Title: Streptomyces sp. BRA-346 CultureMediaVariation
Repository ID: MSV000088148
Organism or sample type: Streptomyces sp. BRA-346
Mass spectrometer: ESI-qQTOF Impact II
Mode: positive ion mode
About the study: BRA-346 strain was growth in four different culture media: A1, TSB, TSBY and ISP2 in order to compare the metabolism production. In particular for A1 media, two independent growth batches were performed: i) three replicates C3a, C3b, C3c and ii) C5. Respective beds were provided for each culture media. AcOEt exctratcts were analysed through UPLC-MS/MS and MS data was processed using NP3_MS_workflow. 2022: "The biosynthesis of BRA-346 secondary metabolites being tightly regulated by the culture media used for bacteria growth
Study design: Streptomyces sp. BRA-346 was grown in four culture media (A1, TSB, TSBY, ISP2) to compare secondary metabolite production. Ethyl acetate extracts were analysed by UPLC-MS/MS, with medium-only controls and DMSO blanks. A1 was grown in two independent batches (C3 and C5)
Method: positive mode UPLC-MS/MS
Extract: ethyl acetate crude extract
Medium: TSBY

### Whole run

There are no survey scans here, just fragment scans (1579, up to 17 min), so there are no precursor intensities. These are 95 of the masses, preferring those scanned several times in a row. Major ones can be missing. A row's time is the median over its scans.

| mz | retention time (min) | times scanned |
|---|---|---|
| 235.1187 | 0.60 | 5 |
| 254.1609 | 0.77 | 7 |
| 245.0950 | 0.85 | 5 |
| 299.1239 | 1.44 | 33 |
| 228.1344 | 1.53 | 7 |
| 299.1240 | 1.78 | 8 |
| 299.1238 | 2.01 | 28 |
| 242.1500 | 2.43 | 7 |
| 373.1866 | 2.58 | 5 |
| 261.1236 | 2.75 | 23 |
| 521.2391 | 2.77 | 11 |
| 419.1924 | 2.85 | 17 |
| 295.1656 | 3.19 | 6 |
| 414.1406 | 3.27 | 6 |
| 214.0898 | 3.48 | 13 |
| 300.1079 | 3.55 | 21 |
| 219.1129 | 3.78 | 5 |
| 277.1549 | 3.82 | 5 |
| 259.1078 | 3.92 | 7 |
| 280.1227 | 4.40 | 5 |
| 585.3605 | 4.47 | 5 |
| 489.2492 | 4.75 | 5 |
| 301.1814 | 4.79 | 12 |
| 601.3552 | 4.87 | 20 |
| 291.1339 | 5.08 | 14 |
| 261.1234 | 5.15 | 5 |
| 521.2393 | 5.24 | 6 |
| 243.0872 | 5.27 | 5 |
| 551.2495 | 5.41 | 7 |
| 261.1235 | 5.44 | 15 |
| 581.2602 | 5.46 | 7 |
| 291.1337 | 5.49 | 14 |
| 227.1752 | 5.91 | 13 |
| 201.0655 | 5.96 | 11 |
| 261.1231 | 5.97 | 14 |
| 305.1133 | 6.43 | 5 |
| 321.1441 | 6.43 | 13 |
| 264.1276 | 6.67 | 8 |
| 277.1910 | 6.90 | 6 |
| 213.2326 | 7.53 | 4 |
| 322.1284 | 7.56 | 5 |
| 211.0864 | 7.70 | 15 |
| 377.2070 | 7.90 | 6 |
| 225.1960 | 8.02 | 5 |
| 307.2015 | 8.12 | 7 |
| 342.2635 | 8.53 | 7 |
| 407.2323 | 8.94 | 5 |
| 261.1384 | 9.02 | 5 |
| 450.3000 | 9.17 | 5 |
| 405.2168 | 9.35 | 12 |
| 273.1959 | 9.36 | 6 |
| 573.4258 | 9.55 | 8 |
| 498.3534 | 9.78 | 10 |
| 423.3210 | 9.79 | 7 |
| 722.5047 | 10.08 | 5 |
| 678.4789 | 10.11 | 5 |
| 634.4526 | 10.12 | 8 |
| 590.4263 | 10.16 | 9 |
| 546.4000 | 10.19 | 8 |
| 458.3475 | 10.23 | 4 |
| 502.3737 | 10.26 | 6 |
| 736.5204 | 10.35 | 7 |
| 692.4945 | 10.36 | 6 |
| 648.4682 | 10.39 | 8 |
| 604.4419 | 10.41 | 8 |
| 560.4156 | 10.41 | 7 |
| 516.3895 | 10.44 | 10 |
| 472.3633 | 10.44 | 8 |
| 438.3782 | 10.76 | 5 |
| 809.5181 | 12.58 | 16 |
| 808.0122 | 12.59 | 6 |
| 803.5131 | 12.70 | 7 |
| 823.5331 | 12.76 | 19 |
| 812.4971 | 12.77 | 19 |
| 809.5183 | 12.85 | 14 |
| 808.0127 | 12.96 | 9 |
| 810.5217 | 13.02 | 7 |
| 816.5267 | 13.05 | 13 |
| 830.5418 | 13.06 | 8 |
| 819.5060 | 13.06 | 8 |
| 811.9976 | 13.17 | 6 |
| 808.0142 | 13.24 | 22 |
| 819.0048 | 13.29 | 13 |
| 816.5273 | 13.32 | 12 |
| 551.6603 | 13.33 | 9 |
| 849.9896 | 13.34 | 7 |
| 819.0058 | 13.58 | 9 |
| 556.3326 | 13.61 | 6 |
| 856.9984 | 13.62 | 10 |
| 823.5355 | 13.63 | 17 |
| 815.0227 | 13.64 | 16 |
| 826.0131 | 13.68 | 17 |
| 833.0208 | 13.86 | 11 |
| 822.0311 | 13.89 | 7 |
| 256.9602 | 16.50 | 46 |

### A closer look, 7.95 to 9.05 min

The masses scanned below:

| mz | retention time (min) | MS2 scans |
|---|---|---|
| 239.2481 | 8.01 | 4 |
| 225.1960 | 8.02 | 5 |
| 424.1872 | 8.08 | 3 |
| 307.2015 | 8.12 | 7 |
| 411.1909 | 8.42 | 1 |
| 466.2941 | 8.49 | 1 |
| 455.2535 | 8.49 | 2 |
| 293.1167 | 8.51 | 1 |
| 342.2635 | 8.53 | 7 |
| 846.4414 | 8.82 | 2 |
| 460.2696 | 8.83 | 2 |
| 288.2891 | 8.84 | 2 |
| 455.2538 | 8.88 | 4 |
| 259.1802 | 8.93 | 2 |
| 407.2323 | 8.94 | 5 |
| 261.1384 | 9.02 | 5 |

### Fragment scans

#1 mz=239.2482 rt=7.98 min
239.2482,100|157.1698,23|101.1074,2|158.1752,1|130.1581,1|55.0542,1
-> Likely formula C15H30N2 ([M+H]+, ion C15H31N2+).
Possible structures for C15H30N2 [M+H]+ (probability):
0.18 CCCCN(C=NC1CCCCC1)CCCC (in silico)
0.82 none of these
Peaks:
239.2482 C15H31N2+ (precursor)
157.1698 C9H21N2+
101.1074 C5H13N2+

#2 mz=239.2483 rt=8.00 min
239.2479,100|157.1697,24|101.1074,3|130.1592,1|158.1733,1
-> Likely formula C15H30N2 ([M+H]+, ion C15H31N2+).
Possible structures for C15H30N2 [M+H]+ (probability):
0.18 CCCCN(C=NC1CCCCC1)CCCC (in silico)
0.82 none of these
Peaks:
239.2479 C15H31N2+ (precursor)
157.1697 C9H21N2+
130.1592 C8H20N+
101.1074 C5H13N2+

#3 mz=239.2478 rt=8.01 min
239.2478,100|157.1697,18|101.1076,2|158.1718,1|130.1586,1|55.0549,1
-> Likely formula C15H30N2 ([M+H]+, ion C15H31N2+). Class: Organonitrogen compounds.
Possible structures for C15H30N2 [M+H]+ (probability):
0.18 CCCCN(C=NC1CCCCC1)CCCC (in silico)
0.82 none of these
Peaks:
239.2478 C15H31N2+ (precursor)
157.1697 C9H21N2+
130.1586 C8H20N+
101.1076 C5H13N2+

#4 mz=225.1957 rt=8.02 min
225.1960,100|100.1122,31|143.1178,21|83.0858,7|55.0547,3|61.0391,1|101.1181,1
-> Best structure, with high confidence: Dicyclohexylurea, O=C(NC1CCCCC1)NC1CCCCC1 (C13H24N2O, [M+H]+). Class: Organic carbonic acids and derivatives.
Possible structures for C13H24N2O [M+H]+ (probability):
0.98 Dicyclohexylurea, O=C(NC1CCCCC1)NC1CCCCC1
0.02 none of these
Peaks:
225.1960 C13H25N2O+ (precursor)
143.1178 C7H15N2O+
100.1122 C6H14N+
83.0858 C6H11+
55.0547 C4H7+

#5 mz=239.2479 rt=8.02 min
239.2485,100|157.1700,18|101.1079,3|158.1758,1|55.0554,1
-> Likely formula C15H30N2 ([M+H]+, ion C15H31N2+). Class: Organonitrogen compounds.
Possible structures for C15H30N2 [M+H]+ (probability):
0.18 CCCCN(C=NC1CCCCC1)CCCC (in silico)
0.82 none of these
Peaks:
239.2485 C15H31N2+ (precursor)
157.1700 C9H21N2+
101.1079 C5H13N2+

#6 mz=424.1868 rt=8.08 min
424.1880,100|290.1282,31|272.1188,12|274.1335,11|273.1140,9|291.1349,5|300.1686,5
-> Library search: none. Candidate ion formulas, none certain: C23H26N3O5+ 0.84. Top candidate: [M+H]+ of C23H25N3O5. Under C23H26N3O5+: peaks explained: 291.1349 C15H19N2O4+, 290.1282 C18H16N3O+, 274.1335 C18H16N3+, 272.1188 C18H14N3+.

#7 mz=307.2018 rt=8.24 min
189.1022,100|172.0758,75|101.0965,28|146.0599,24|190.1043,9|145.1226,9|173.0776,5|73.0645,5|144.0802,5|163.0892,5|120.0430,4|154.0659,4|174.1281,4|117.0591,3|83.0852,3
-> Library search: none. Candidate ion formulas, none certain: C17H27N2O3+ 0.75. Top candidate: [M+H]+ of C17H26N2O3. Under C17H27N2O3+: fragments: 189.1022 C11H13N2O+, 146.0599 C9H8NO+, 145.1226 C8H17O2+, 144.0802 C10H10N+, 101.0965 C6H13O+, 73.0645 C4H9O+.

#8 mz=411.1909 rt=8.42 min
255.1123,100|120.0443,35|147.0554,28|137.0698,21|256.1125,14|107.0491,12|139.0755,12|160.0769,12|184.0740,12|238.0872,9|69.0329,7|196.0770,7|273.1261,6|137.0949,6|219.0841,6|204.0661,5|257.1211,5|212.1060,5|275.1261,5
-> Tentative composition C23H27N2O5+.
Peaks:
255.1123 C15H15N2O2+
238.0872 C15H12NO2+
204.0661 C11H10NO3+
147.0554 C8H7N2O+
139.0755 C8H11O2+
120.0443 C7H6NO+
107.0491 C7H7O+
69.0329 C4H5O+

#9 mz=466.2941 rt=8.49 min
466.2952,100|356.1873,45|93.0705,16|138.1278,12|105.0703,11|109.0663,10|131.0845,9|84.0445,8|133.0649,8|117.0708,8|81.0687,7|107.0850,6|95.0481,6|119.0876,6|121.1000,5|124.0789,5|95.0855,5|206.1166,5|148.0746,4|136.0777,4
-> Tentative composition C29H40NO4+.
Possible structures for C29H39NO4 [M+H]+ (probability):
0.09 Heronamide A, CCCC=CC=CCC1CC(O)C2C3C(C)=CC4C=CC(O)C(O)C4C(C)=CC=CC3C(=O)N12
0.05 Nivelactam B, CCCC=CC=CCC1CC(O)C(O)C2C(C)=CC3C=CC4OC4C3C(C)=CC=CC2C(=O)N1
0.86 none of these
Peaks:
466.2952 C29H40NO4+ (precursor)
356.1873 C21H26NO4+
138.1278 C9H16N+
133.0649 C9H9O+
117.0708 C9H9+
107.0850 C8H11+
105.0703 C8H9+
95.0855 C7H11+
93.0705 C7H9+
84.0445 C4H6NO+

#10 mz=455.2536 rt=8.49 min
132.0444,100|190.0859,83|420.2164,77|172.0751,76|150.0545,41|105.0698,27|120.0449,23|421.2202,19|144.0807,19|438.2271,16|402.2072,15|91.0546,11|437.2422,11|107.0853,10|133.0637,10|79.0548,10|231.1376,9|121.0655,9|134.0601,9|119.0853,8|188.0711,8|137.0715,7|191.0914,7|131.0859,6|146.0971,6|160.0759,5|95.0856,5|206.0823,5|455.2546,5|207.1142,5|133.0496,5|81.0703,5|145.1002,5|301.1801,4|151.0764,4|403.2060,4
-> The ion is C26H35N2O5+.
Peaks:
455.2546 C26H35N2O5+ (precursor)
438.2271 C26H32NO5+
437.2422 C26H33N2O4+
420.2164 C26H30NO4+
402.2072 C26H28NO3+
301.1801 C19H25O3+
231.1376 C15H19O2+
206.0823 C11H12NO3+
190.0859 C11H12NO2+
188.0711 C11H10NO2+
172.0751 C11H10NO+
160.0759 C10H10NO+
151.0764 C9H11O2+
150.0545 C8H8NO2+
146.0971 C10H12N+
144.0807 C10H10N+
137.0715 C7H9N2O+
134.0601 C8H8NO+
132.0444 C8H6NO+
131.0859 C10H11+
121.0655 C8H9O+
120.0449 C7H6NO+
119.0853 C9H11+
107.0853 C8H11+
105.0698 C8H9+
95.0856 C7H11+
91.0546 C7H7+
81.0703 C6H9+
79.0548 C6H7+

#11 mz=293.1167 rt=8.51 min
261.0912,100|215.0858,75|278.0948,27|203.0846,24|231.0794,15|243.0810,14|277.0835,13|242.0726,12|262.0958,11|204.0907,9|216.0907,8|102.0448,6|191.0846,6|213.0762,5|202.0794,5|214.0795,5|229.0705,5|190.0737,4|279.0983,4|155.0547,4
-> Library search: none. Candidate ion formulas, none certain: C11H21N2O5S+ 0.13. Losses from the precursor: CH4O to 261.0912.

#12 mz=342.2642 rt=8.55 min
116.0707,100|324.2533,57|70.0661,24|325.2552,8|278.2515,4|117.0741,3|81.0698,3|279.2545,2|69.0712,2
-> The ion is C19H36NO4+. Class: Carboxylic acids and derivatives.
Peaks:
324.2533 C19H34NO3+
116.0707 C5H10NO2+
70.0661 C4H8N+

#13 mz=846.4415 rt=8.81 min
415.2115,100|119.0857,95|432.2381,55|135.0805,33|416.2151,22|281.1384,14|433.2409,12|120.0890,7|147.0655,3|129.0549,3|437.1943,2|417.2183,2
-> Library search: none. No confident formula. Small ions: 135.0805 C9H11O+, 119.0857 C9H11+.

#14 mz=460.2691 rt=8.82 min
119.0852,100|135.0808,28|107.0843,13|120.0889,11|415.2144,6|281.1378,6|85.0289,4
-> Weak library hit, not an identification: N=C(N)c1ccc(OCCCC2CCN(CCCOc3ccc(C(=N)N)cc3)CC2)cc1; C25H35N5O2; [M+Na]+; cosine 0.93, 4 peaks. No confident formula. Small ions: 135.0808 C9H11O+, 119.0852 C9H11+.

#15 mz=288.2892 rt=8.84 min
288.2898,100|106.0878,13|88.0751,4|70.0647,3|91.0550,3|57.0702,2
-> The ion is C17H38NO2+.

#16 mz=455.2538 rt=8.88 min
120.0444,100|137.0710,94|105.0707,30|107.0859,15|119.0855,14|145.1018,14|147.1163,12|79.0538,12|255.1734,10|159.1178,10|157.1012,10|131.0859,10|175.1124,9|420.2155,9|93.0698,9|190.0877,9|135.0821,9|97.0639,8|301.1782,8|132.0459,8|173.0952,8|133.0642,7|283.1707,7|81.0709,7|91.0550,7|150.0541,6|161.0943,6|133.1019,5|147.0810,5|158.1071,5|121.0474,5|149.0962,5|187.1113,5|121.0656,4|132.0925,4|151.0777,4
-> Tentative composition C26H35N2O5+.
Peaks:
420.2155 C26H30NO4+
283.1707 C19H23O2+
255.1734 C18H23O+
187.1113 C13H15O+
175.1124 C12H15O+
173.0952 C12H13O+
159.1178 C12H15+
157.1012 C12H13+
150.0541 C8H8NO2+
149.0962 C10H13O+
147.1163 C11H15+
147.0810 C10H11O+
145.1018 C11H13+
137.0710 C7H9N2O+
133.1019 C10H13+
133.0642 C9H9O+
131.0859 C10H11+
121.0656 C8H9O+
120.0444 C7H6NO+
119.0855 C9H11+
107.0859 C8H11+
105.0707 C8H9+
97.0639 C6H9O+
93.0698 C7H9+
91.0550 C7H7+
81.0709 C6H9+
79.0538 C6H7+

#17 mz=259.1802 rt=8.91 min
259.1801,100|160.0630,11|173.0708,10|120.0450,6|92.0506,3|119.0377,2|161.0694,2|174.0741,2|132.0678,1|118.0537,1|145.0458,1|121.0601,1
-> Likely formula C16H22N2O ([M+H]+, ion C16H23N2O+).
Possible structures for C16H22N2O [M+H]+ (probability):
0.48 2-octyl-3H-quinazolin-4-one, CCCCCCCCc1nc2ccccc2c(=O)[nH]1
0.03 CCCCCC(CC)c1nc(O)c2ccccc2n1 (in silico)
0.49 none of these
Peaks:
259.1801 C16H23N2O+ (precursor)
173.0708 C10H9N2O+
160.0630 C9H8N2O+•
132.0678 C8H8N2+•
120.0450 C7H6NO+

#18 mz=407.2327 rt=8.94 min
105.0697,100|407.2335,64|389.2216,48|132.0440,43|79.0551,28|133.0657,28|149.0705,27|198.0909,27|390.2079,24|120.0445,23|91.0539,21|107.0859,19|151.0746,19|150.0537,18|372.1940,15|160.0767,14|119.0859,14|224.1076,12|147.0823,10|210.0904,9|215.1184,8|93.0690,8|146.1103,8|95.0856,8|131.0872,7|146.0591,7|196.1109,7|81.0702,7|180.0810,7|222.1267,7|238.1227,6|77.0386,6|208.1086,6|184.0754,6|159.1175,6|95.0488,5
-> Likely formula C25H30N2O3 ([M+H]+, ion C25H31N2O3+).
Peaks:
407.2335 C25H31N2O3+ (precursor)
390.2079 C25H28NO3+
389.2216 C25H29N2O2+
238.1227 C16H16NO+
224.1076 C15H14NO+
215.1184 C13H15N2O+
198.0909 C13H12NO+
184.0754 C12H10NO+
180.0810 C13H10N+
160.0767 C10H10NO+
159.1175 C12H15+
151.0746 C9H11O2+
149.0705 C8H9N2O+
133.0657 C9H9O+
132.0440 C8H6NO+
120.0445 C7H6NO+
119.0859 C9H11+
107.0859 C8H11+
105.0697 C8H9+
95.0856 C7H11+
95.0488 C6H7O+
93.0690 C7H9+
91.0539 C7H7+
81.0702 C6H9+
79.0551 C6H7+
77.0386 C6H5+

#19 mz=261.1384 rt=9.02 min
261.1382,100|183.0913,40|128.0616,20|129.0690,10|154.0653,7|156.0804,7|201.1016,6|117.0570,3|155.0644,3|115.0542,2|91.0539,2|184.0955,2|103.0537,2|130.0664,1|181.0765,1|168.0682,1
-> Tentatively 2,5-dibenzylpyrazine, c1ccc(Cc2cnc(Cc3ccccc3)cn2)cc1 or a related isomer (C18H16N2, [M+H]+).
Possible structures for C18H16N2 [M+H]+ (probability):
0.37 2,5-dibenzylpyrazine, c1ccc(Cc2cnc(Cc3ccccc3)cn2)cc1
0.04 4,6-dibenzylpyrimidine, c1ccc(Cc2cc(Cc3ccccc3)ncn2)cc1
0.59 none of these
Peaks:
261.1382 C18H17N2+ (precursor)
183.0913 C12H11N2+
156.0804 C11H10N+
154.0653 C11H8N+
129.0690 C10H9+
128.0616 C10H8+•
115.0542 C9H7+
91.0539 C7H7+

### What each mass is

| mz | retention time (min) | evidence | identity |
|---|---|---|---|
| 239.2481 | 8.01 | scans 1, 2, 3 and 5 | probably C15H30N2 [M+H]+ |
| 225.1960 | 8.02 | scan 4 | Dicyclohexylurea, C13H24N2O [M+H]+, usually a lab contaminant |
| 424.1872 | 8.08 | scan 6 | unlabelled |
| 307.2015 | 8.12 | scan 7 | unlabelled |
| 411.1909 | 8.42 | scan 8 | tentatively C23H27N2O5+ |
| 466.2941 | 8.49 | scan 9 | tentatively C29H40NO4+ |
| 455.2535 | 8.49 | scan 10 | C26H35N2O5+ |
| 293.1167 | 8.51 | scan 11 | unlabelled |
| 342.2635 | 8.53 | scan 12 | C19H36NO4+ |
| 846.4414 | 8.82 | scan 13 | unlabelled |
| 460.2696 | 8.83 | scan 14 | unlabelled |
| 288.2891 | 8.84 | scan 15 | probably C17H38NO2+ |
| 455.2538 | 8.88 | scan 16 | tentatively C26H35N2O5+ |
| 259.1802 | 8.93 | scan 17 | probably C16H22N2O [M+H]+ |
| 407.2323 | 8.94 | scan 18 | probably C25H30N2O3 [M+H]+ |
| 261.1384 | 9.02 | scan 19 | tentatively 2,5-dibenzylpyrazine or an isomer, C18H16N2 [M+H]+ |